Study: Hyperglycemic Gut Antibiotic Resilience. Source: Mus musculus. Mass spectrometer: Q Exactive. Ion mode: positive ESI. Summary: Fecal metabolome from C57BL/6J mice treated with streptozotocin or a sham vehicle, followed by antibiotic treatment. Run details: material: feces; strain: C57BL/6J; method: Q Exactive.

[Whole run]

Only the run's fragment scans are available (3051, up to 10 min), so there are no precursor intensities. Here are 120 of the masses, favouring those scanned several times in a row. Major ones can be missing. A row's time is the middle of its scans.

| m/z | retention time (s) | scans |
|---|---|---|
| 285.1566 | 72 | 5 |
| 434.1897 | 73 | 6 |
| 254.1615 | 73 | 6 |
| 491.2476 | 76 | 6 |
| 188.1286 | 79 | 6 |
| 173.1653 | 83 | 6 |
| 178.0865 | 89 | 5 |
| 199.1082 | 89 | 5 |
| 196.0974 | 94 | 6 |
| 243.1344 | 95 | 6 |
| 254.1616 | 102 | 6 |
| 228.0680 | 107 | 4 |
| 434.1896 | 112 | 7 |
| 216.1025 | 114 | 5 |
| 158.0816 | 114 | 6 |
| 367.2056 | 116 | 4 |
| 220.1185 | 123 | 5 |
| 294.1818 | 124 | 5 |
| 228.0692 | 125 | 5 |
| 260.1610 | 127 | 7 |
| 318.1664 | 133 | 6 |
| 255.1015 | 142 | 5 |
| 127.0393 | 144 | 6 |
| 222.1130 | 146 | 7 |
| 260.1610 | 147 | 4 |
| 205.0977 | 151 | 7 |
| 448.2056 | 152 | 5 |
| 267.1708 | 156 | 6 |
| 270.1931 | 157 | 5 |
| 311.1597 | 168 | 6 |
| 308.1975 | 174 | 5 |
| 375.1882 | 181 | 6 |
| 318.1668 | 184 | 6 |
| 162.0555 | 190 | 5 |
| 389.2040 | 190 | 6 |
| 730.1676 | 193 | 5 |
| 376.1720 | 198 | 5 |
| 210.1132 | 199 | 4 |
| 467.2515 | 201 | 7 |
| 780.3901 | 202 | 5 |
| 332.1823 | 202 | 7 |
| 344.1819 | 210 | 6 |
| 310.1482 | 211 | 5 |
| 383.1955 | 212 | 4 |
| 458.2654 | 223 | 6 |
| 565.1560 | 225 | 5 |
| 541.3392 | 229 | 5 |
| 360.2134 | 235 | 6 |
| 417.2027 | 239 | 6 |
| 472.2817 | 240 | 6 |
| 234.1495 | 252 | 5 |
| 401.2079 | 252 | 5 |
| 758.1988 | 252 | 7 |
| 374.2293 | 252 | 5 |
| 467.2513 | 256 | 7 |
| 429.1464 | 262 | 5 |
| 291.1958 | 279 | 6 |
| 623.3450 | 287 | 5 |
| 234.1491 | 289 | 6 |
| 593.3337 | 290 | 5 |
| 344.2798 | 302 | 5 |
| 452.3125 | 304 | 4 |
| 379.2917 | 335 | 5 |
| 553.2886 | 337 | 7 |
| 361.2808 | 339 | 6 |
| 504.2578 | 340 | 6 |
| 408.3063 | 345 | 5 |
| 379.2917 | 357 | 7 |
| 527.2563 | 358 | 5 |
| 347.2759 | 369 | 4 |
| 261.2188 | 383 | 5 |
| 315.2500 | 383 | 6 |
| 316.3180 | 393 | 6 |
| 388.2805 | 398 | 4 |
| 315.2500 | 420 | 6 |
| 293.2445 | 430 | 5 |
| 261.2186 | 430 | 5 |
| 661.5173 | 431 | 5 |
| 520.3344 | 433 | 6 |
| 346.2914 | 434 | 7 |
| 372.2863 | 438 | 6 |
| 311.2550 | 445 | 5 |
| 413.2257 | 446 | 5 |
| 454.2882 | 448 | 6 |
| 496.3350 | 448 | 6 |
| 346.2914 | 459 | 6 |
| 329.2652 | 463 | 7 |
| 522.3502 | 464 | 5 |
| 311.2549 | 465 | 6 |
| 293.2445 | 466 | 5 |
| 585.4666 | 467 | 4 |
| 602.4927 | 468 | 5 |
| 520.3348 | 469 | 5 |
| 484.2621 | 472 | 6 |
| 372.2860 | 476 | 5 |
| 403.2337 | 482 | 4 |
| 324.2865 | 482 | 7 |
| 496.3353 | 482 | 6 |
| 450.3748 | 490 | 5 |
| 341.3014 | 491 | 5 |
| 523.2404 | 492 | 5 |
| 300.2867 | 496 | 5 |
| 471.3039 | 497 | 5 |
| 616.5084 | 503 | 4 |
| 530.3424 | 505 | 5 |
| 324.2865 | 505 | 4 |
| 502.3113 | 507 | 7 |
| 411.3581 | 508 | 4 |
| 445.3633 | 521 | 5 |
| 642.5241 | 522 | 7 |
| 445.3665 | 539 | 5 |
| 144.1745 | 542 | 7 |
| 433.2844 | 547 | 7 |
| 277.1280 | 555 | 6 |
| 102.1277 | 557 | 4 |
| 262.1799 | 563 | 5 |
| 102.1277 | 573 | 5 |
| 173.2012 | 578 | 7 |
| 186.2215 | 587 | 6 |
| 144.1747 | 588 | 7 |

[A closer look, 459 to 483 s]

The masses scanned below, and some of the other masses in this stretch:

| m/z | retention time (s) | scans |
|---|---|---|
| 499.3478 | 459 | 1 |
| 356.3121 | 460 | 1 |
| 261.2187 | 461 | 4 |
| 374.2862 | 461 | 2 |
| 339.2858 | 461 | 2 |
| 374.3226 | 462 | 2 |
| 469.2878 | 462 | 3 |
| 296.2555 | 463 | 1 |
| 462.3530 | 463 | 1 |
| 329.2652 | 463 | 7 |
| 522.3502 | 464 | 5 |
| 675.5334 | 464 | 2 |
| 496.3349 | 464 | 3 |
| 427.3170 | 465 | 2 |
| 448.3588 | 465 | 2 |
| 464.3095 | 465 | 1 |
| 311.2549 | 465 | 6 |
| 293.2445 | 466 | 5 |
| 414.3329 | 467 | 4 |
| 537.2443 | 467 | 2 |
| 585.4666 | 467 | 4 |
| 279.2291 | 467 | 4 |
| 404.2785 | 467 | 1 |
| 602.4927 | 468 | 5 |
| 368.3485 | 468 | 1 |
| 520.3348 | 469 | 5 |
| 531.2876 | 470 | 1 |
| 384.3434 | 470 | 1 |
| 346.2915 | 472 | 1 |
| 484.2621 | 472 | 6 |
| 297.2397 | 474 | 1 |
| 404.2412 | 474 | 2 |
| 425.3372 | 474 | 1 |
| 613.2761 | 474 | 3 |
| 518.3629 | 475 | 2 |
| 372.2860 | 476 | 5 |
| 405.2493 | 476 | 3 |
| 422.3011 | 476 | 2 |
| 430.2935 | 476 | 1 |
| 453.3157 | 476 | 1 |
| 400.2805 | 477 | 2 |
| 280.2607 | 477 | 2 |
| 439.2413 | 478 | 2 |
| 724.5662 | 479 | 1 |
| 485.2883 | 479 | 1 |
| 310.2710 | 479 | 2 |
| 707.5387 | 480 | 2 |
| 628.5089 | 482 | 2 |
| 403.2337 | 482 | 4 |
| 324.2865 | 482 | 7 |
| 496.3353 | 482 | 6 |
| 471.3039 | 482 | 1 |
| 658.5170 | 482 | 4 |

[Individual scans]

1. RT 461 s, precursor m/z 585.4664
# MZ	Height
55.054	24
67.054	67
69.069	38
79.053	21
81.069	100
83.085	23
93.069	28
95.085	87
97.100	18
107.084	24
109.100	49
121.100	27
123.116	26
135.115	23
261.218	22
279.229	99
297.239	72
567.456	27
Best ion formula, uncertain: C34H65O7+.
Assigned peaks:
  567.456 C34H63O6+ loss of H2O
  297.239 C18H33O3+
  279.229 C18H31O2+
  261.218 C18H29O+
  135.115 C10H15+
  123.116 C9H15+
  121.100 C9H13+
  109.100 C8H13+
  107.084 C8H11+
  97.100 C7H13+
  95.085 C7H11+
  93.069 C7H9+
  83.085 C6H11+
  81.069 C6H9+
  79.053 C6H7+
  69.069 C5H9+
  67.054 C5H7+
  55.054 C4H7+

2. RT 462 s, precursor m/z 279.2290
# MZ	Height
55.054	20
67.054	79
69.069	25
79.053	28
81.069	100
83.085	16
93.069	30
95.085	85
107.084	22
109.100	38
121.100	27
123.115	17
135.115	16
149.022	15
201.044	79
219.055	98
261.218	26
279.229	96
Ion formula C18H31O2+; adduct and structure open. Possibly formed in the source. Estimated probability 0.92.
Assigned peaks:
  279.229 C18H31O2+ precursor
  261.218 C18H29O+ loss of H2O
  135.115 C10H15+
  123.115 C9H15+
  121.100 C9H13+
  109.100 C8H13+
  107.084 C8H11+
  95.085 C7H11+
  93.069 C7H9+
  83.085 C6H11+
  81.069 C6H9+
  79.053 C6H7+
  69.069 C5H9+
  67.054 C5H7+
  55.054 C4H7+

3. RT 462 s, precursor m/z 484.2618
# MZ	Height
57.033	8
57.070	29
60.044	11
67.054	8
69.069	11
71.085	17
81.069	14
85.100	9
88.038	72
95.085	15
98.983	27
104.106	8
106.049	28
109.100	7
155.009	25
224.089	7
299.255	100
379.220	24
A weak lead: LPS 15:0, C21H42NO9P, [M+H]+. This scan alone may not settle the call. Estimated probability 0.64.
Assigned peaks:
  299.255 C18H35O3+
  155.009 C3H8O5P+
  109.100 C8H13+
  106.049 C3H8NO3+
  104.106 C5H14NO+
  98.983 H4O4P+
  95.085 C7H11+
  88.038 C3H6NO2+
  85.100 C6H13+
  81.069 C6H9+
  71.085 C5H11+
  69.069 C5H9+
  67.054 C5H7+
  60.044 C2H6NO+
  57.070 C4H9+
  57.033 C3H5O+

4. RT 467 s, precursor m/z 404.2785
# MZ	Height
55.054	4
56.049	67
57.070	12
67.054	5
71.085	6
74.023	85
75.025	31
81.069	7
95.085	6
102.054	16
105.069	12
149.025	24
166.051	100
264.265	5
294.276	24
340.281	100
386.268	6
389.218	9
Likely formula C21H41NO4S ([M+H]+, ion C21H42NO4S+). This scan alone may not settle the call. Estimated probability 0.74.
Assigned peaks:
  386.268 C21H40NO3S+ loss of H2O
  294.276 C19H36NO+
  149.025 C5H9O3S+
  105.069 C8H9+
  102.054 C4H8NO2+
  95.085 C7H11+
  81.069 C6H9+
  74.023 C2H4NO2+
  71.085 C5H11+
  67.054 C5H7+
  57.070 C4H9+
  56.049 C3H6N+
  55.054 C4H7+
Ranked candidates for C21H41NO4S [M+H]+:
  12% 2-(hexadecanoylamino)-4-methylsulfinylbutanoic acid, CCCCCCCCCCCCCCCC(=O)NC(CCS(C)=O)C(=O)O (in silico)
  88% other

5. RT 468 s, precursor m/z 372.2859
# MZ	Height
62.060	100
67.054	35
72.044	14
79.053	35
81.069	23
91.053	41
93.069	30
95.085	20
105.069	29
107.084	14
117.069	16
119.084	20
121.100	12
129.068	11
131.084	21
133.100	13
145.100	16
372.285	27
Probably NAE 22:6, C24H37NO2, as [M+H]+. Estimated probability 0.73.
Assigned peaks:
  372.285 C24H38NO2+ precursor
  145.100 C11H13+
  133.100 C10H13+
  131.084 C10H11+
  129.068 C10H9+
  121.100 C9H13+
  119.084 C9H11+
  117.069 C9H9+
  107.084 C8H11+
  105.069 C8H9+
  95.085 C7H11+
  93.069 C7H9+
  91.053 C7H7+
  81.069 C6H9+
  79.053 C6H7+
  72.044 C3H6NO+
  67.054 C5H7+
  62.060 C2H8NO+

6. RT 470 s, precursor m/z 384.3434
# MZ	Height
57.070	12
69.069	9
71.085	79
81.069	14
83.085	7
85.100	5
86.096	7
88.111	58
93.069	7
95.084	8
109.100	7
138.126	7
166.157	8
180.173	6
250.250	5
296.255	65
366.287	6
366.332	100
Likely formula C23H45NO3 ([M+H]+, ion C23H46NO3+). Estimated probability 0.95. Class: Fatty Acyls.
Assigned peaks:
  366.332 C23H44NO2+ loss of H2O
  296.255 C18H34NO2+ loss of C5H12O
  180.173 C12H22N+
  138.126 C9H16N+
  109.100 C8H13+
  95.084 C7H11+
  93.069 C7H9+
  88.111 C5H14N+
  86.096 C5H12N+
  85.100 C6H13+
  83.085 C6H11+
  81.069 C6H9+
  71.085 C5H11+
  69.069 C5H9+
  57.070 C4H9+

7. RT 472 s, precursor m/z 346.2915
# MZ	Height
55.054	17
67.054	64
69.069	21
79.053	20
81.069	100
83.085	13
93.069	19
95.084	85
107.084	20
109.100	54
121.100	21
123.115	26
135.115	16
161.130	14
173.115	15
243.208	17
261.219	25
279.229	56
Likely formula C19H36O4 ([M+NH4]+, ion C19H40NO4+). Estimated probability 0.94.
Assigned peaks:
  279.229 C18H31O2+
  261.219 C18H29O+
  173.115 C9H17O3+
  135.115 C10H15+
  123.115 C9H15+
  121.100 C9H13+
  109.100 C8H13+
  107.084 C8H11+
  95.084 C7H11+
  93.069 C7H9+
  83.085 C6H11+
  81.069 C6H9+
  79.053 C6H7+
  69.069 C5H9+
  67.054 C5H7+
  55.054 C4H7+

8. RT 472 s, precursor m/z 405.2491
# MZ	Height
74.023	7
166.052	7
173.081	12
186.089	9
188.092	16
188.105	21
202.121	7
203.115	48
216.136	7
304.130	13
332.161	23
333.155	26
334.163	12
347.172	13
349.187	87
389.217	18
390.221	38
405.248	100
Best ion formula, uncertain: C26H33N2O2+.

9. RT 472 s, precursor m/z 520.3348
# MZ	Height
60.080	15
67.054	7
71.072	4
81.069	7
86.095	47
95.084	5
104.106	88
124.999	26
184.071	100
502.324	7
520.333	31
Best ion formula, uncertain: C26H51NO7P+. This scan alone may not settle the call. Estimated probability 0.65.
Assigned peaks:
  502.324 C26H49NO6P+ loss of H2O
  184.071 C5H15NO4P+
  124.999 C2H6O4P+
  104.106 C5H14NO+
  95.084 C7H11+
  86.095 C5H12N+
  81.069 C6H9+
  67.054 C5H7+
  60.080 C3H10N+

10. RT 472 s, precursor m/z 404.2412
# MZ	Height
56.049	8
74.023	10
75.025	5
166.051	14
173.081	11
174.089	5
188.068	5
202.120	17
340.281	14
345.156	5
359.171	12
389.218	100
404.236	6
Small ions: 74.023 C2H4NO2+, 56.049 C3H6N+.

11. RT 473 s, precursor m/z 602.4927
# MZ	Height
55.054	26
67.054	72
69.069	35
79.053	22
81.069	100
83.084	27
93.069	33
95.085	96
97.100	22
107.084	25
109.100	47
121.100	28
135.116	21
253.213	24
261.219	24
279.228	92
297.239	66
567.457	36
Formula candidates: C34H68NO7+ 0.08. Precursor loses H2O + NH3 to 567.457. Small ions: 97.100 C7H13+, 83.084 C6H11+, 69.069 C5H9+, 55.054 C4H7+.

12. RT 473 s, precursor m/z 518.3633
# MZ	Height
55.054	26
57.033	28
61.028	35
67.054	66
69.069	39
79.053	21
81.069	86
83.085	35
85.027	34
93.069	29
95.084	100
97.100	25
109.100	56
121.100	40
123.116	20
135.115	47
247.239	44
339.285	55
Best ion formula, uncertain: C25H54NNaO6P+. Another ion of the same compound would help confirm this. Estimated probability 0.59.
Assigned peaks:
  339.285 C19H40NaO3+
  97.100 C7H13+
  83.085 C6H11+
  69.069 C5H9+
  61.028 C2H5O2+
  57.033 C3H5O+
  55.054 C4H7+

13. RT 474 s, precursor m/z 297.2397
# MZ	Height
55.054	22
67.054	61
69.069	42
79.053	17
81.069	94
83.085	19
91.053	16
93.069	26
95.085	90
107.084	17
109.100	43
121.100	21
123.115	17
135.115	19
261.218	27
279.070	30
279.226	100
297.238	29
Best ion formula, uncertain: C18H33O3+. This scan alone may not settle the call. Estimated probability 0.85.
Assigned peaks:
  135.115 C10H15+
  123.115 C9H15+
  121.100 C9H13+
  109.100 C8H13+
  107.084 C8H11+
  95.085 C7H11+
  93.069 C7H9+
  91.053 C7H7+
  83.085 C6H11+
  81.069 C6H9+
  79.053 C6H7+
  69.069 C5H9+
  67.054 C5H7+
  55.054 C4H7+

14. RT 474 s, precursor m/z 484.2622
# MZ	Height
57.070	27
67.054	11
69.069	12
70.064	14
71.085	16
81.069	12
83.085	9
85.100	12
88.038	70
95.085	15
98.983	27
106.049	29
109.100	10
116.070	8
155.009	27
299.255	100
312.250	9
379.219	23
A weak lead: LPS 15:0, C21H42NO9P, [M+H]+. This scan alone may not settle the call. Estimated probability 0.64.
Assigned peaks:
  312.250 C18H34NO3+
  299.255 C18H35O3+
  155.009 C3H8O5P+
  116.070 C5H10NO2+
  109.100 C8H13+
  106.049 C3H8NO3+
  98.983 H4O4P+
  95.085 C7H11+
  88.038 C3H6NO2+
  85.100 C6H13+
  83.085 C6H11+
  81.069 C6H9+
  71.085 C5H11+
  70.064 C4H8N+
  69.069 C5H9+
  67.054 C5H7+
  57.070 C4H9+

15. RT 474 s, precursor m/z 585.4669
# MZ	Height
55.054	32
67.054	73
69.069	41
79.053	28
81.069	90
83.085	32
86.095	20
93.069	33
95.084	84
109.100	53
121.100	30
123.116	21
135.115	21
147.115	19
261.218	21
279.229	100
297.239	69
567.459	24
Formula candidates: C36H61N2O4+ 0.11. Precursor loses H2O to 567.459. Small ions: 86.095 C5H12N+, 83.085 C6H11+, 69.069 C5H9+, 55.054 C4H7+. Possible markers: 86.095 (leucine or isoleucine immonium).

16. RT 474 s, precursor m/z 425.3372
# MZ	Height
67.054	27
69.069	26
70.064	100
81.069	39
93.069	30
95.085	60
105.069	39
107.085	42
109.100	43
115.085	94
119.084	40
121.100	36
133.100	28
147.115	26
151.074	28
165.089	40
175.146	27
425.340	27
Formula candidates: C24H45N2O4+ 0.89. The first would be C24H44N2O4 as [M+H]+. Under C24H45N2O4+: assigned ions: 175.146 C13H19+, 165.089 C10H13O2+, 151.074 C9H11O2+, 147.115 C11H15+, 133.100 C10H13+, 121.100 C9H13+, 119.084 C9H11+, 115.085 C5H11N2O+, 109.100 C8H13+, 107.085 C8H11+, 105.069 C8H9+, 95.085 C7H11+, 93.069 C7H9+, 81.069 C6H9+, 70.064 C4H8N+, 69.069 C5H9+, 67.054 C5H7+.

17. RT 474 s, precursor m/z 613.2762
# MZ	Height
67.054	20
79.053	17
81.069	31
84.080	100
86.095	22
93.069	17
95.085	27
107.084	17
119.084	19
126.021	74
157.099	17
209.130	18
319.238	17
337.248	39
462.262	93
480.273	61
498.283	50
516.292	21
Tentatively 3-Sulfocholyltaurine, CC(CCC(=O)NCCS(=O)(=O)O)C1CCC2C3C(O)CC4CC(OS(=O)(=O)O)CCC4(C)C3CC(O)C12C or a related isomer (C26H45NO10S2, [M+NH4]+). Estimated probability 0.52.
Assigned peaks:
  337.248 C19H33N2O3+
  157.099 C12H13+
  126.021 C2H8NO3S+
  119.084 C9H11+
  107.084 C8H11+
  95.085 C7H11+
  93.069 C7H9+
  86.095 C5H12N+
  84.080 C5H10N+
  81.069 C6H9+
  79.053 C6H7+
  67.054 C5H7+
Ranked candidates for C26H45NO10S2 [M+NH4]+:
  26% 3-Sulfocholyltaurine, CC(CCC(=O)NCCS(=O)(=O)O)C1CCC2C3C(O)CC4CC(OS(=O)(=O)O)CCC4(C)C3CC(O)C12C
  16% CC(CCC(=O)NCCS(=O)(=O)O)C1CCC2C3C(OS(=O)(=O)O)CC4CC(O)CCC4(C)C3CC(O)C12C
  58% other

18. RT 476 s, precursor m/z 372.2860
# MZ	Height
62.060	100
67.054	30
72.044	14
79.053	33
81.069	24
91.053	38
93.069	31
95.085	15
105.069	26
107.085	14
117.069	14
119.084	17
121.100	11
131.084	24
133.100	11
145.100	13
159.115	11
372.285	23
Probably NAE 22:6, C24H37NO2, as [M+H]+. Estimated probability 0.73.
Assigned peaks:
  159.115 C12H15+
  145.100 C11H13+
  133.100 C10H13+
  131.084 C10H11+
  121.100 C9H13+
  119.084 C9H11+
  117.069 C9H9+
  107.085 C8H11+
  105.069 C8H9+
  95.085 C7H11+
  93.069 C7H9+
  91.053 C7H7+
  81.069 C6H9+
  79.053 C6H7+
  72.044 C3H6NO+
  67.054 C5H7+
  62.060 C2H8NO+

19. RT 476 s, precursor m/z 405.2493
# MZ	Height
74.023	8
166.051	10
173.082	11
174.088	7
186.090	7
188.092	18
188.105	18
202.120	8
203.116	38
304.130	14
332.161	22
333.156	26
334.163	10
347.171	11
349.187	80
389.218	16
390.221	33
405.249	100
Best ion formula, uncertain: C26H33N2O2+. Estimated probability 0.64.
Assigned peaks:
  405.249 C26H33N2O2+ precursor
  349.187 C22H25N2O2+ loss of C4H8
  332.161 C22H22NO2+ loss of C4H11N
  304.130 C20H18NO2+
  203.116 C12H15N2O+
  188.105 C12H14NO+
  186.090 C12H12NO+
  74.023 C2H4NO2+
Ranked candidates for C26H32N2O2 [M+H]+:
  17% CCOc1ccc2c(c1)C(C)=CC(C)(C)N2c1cc(O)cc2c1NC(C)(C)C=C2C
  83% other

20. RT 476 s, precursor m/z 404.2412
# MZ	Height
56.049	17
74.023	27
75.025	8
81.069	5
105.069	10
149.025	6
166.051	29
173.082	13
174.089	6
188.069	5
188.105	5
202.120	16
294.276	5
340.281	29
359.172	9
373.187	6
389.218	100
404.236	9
Small ions: 74.023 C2H4NO2+, 56.049 C3H6N+.

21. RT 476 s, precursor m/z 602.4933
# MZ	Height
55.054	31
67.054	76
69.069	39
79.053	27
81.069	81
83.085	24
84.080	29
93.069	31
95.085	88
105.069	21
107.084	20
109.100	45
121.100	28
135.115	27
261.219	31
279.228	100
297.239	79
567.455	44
Best ion formula, uncertain: C34H68NO7+. This scan alone may not settle the call. Estimated probability 0.81.
Assigned peaks:
  297.239 C18H33O3+
  261.219 C18H29O+
  135.115 C10H15+
  121.100 C9H13+
  109.100 C8H13+
  107.084 C8H11+
  105.069 C8H9+
  95.085 C7H11+
  93.069 C7H9+
  83.085 C6H11+
  81.069 C6H9+
  79.053 C6H7+
  69.069 C5H9+
  67.054 C5H7+
  55.054 C4H7+

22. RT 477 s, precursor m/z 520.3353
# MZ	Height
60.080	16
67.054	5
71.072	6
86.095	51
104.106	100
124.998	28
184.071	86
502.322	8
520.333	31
Likely formula C26H50NO7P ([M+H]+, ion C26H51NO7P+). This scan alone may not settle the call. Estimated probability 0.74.
Assigned peaks:
  184.071 C5H15NO4P+
  124.998 C2H6O4P+
  104.106 C5H14NO+
  86.095 C5H12N+
  67.054 C5H7+
  60.080 C3H10N+

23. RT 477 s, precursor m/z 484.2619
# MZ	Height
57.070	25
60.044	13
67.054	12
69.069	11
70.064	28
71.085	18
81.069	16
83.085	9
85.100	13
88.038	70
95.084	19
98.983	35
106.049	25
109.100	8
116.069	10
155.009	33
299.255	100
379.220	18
A weak lead: LPS 15:0, C21H42NO9P, [M+H]+. This scan alone may not settle the call. Estimated probability 0.62.
Assigned peaks:
  299.255 C18H35O3+
  155.009 C3H8O5P+
  116.069 C5H10NO2+
  109.100 C8H13+
  106.049 C3H8NO3+
  98.983 H4O4P+
  95.084 C7H11+
  88.038 C3H6NO2+
  85.100 C6H13+
  83.085 C6H11+
  81.069 C6H9+
  71.085 C5H11+
  70.064 C4H8N+
  69.069 C5H9+
  67.054 C5H7+
  60.044 C2H6NO+
  57.070 C4H9+

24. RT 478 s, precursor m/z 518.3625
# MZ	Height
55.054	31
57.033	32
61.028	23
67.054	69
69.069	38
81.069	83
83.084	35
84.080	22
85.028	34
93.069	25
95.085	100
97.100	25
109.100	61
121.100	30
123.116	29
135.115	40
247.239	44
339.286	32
Likely formula C25H54NO6P ([M+Na]+, ion C25H54NNaO6P+). Another ion of the same compound would help confirm this. Estimated probability 0.72.
Assigned peaks:
  97.100 C7H13+
  84.080 C5H10N+
  83.084 C6H11+
  69.069 C5H9+
  61.028 C2H5O2+
  57.033 C3H5O+
  55.054 C4H7+

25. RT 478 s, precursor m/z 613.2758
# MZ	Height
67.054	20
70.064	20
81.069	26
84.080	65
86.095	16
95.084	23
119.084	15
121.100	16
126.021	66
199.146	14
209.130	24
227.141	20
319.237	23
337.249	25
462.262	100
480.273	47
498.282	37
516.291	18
Tentatively 3-Sulfocholyltaurine, CC(CCC(=O)NCCS(=O)(=O)O)C1CCC2C3C(O)CC4CC(OS(=O)(=O)O)CCC4(C)C3CC(O)C12C or a related isomer (C26H45NO10S2, [M+NH4]+). Estimated probability 0.52. Class: Steroids and steroid derivatives.
Assigned peaks:
  319.237 C19H31N2O2+
  126.021 C2H8NO3S+
  121.100 C9H13+
  119.084 C9H11+
  95.084 C7H11+
  86.095 C5H12N+
  84.080 C5H10N+
  81.069 C6H9+
  70.064 C4H8N+
  67.054 C5H7+
Ranked candidates for C26H45NO10S2 [M+NH4]+:
  26% 3-Sulfocholyltaurine, CC(CCC(=O)NCCS(=O)(=O)O)C1CCC2C3C(O)CC4CC(OS(=O)(=O)O)CCC4(C)C3CC(O)C12C
  16% CC(CCC(=O)NCCS(=O)(=O)O)C1CCC2C3C(OS(=O)(=O)O)CC4CC(O)CCC4(C)C3CC(O)C12C
  58% other

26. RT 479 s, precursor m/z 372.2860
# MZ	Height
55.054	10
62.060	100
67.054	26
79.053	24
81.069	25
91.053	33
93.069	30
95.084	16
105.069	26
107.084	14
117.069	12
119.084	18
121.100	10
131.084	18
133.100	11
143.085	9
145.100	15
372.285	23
Probably NAE 22:6, C24H37NO2, as [M+H]+. Estimated probability 0.73.
Assigned peaks:
  145.100 C11H13+
  143.085 C11H11+
  133.100 C10H13+
  131.084 C10H11+
  121.100 C9H13+
  119.084 C9H11+
  117.069 C9H9+
  107.084 C8H11+
  105.069 C8H9+
  95.084 C7H11+
  93.069 C7H9+
  91.053 C7H7+
  81.069 C6H9+
  79.053 C6H7+
  67.054 C5H7+
  62.060 C2H8NO+
  55.054 C4H7+

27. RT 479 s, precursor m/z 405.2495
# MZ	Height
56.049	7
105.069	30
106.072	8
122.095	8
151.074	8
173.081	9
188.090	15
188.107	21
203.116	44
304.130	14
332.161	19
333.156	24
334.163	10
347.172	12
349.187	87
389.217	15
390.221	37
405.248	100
Best ion formula, uncertain: C26H33N2O2+. Estimated probability 0.64.
Assigned peaks:
  349.187 C22H25N2O2+ loss of C4H8
  347.172 C22H23N2O2+ loss of C4H10
  333.156 C21H21N2O2+ loss of C5H12
  332.161 C22H22NO2+ loss of C4H11N
  304.130 C20H18NO2+
  203.116 C12H15N2O+
  188.107 C12H14NO+
  151.074 C9H11O2+
  122.095 C8H12N+
  105.069 C8H9+
  56.049 C3H6N+
Ranked candidates for C26H32N2O2 [M+H]+:
  17% CCOc1ccc2c(c1)C(C)=CC(C)(C)N2c1cc(O)cc2c1NC(C)(C)C=C2C
  83% other

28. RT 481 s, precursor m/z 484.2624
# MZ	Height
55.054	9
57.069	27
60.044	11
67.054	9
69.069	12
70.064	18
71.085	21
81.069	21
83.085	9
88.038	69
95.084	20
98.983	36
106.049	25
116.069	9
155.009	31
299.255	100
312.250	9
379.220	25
A weak lead: LPS 15:0, C21H42NO9P, [M+H]+. This scan alone may not settle the call. Estimated probability 0.59.
Assigned peaks:
  312.250 C18H34NO3+
  299.255 C18H35O3+
  155.009 C3H8O5P+
  116.069 C5H10NO2+
  106.049 C3H8NO3+
  98.983 H4O4P+
  95.084 C7H11+
  88.038 C3H6NO2+
  83.085 C6H11+
  81.069 C6H9+
  71.085 C5H11+
  70.064 C4H8N+
  69.069 C5H9+
  67.054 C5H7+
  60.044 C2H6NO+
  57.069 C4H9+
  55.054 C4H7+

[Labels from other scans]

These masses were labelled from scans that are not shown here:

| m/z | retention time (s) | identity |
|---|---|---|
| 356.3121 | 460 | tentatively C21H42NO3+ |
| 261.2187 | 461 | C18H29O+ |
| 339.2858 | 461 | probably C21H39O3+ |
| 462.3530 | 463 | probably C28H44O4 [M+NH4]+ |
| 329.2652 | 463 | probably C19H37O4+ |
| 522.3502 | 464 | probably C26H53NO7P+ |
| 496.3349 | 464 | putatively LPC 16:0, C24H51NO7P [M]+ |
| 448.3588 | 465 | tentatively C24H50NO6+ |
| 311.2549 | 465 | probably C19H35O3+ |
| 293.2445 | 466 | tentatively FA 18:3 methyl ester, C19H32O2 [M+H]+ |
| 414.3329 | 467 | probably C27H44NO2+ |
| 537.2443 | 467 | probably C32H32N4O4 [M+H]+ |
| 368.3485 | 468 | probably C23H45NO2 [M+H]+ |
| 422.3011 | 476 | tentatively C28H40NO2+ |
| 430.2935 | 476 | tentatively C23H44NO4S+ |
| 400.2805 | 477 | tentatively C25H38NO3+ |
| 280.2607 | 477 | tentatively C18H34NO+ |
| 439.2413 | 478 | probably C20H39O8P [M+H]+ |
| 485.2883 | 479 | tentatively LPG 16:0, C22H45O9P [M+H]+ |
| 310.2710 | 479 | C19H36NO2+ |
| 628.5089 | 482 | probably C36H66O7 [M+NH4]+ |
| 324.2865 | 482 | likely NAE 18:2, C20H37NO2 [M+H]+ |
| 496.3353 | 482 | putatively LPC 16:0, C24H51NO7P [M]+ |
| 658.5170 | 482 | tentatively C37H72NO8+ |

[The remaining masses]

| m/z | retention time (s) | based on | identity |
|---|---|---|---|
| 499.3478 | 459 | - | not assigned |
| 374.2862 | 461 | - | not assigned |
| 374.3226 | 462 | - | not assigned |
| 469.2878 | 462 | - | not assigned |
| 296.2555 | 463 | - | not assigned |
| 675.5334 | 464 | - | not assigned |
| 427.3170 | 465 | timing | probably [M+H-H2O]+ of the molecule that gives 462.3530 (C28H44O4) |
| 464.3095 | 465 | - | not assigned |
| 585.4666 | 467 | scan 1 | tentatively C34H65O7+ |
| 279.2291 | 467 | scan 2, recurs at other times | probably C18H31O2+ (perhaps background, or a peak's tail) |
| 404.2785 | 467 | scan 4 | probably C21H41NO4S [M+H]+ |
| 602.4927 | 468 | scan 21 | tentatively C34H68NO7+ |
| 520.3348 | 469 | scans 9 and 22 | probably C26H50NO7P [M+H]+ |
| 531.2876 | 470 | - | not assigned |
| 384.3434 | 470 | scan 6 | probably C23H45NO3 [M+H]+ |
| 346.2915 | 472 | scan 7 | probably C19H36O4 [M+NH4]+ |
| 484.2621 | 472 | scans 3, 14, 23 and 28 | tentatively LPS 15:0, C21H42NO9P [M+H]+ |
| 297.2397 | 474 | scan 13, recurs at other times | tentatively C18H33O3+ (perhaps background, or a peak's tail) |
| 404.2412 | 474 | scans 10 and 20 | not assigned |
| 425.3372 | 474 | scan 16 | not assigned |
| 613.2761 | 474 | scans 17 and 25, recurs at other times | tentatively 3-Sulfocholyltaurine or an isomer, C26H45NO10S2 [M+NH4]+ (perhaps background, or a peak's tail) |
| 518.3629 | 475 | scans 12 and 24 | probably C25H54NO6P [M+Na]+ |
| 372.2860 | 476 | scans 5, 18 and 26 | likely NAE 22:6, C24H37NO2 [M+H]+ |
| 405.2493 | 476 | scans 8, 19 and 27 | tentatively C26H33N2O2+ |
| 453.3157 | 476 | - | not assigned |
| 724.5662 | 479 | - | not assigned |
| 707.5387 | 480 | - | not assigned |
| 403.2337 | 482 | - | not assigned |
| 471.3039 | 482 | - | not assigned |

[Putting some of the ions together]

- At 463 s, 2 masses probably come from one molecule, C28H44O4: 462.3530 [M+NH4]+ and 427.3170 [M+H-H2O]+.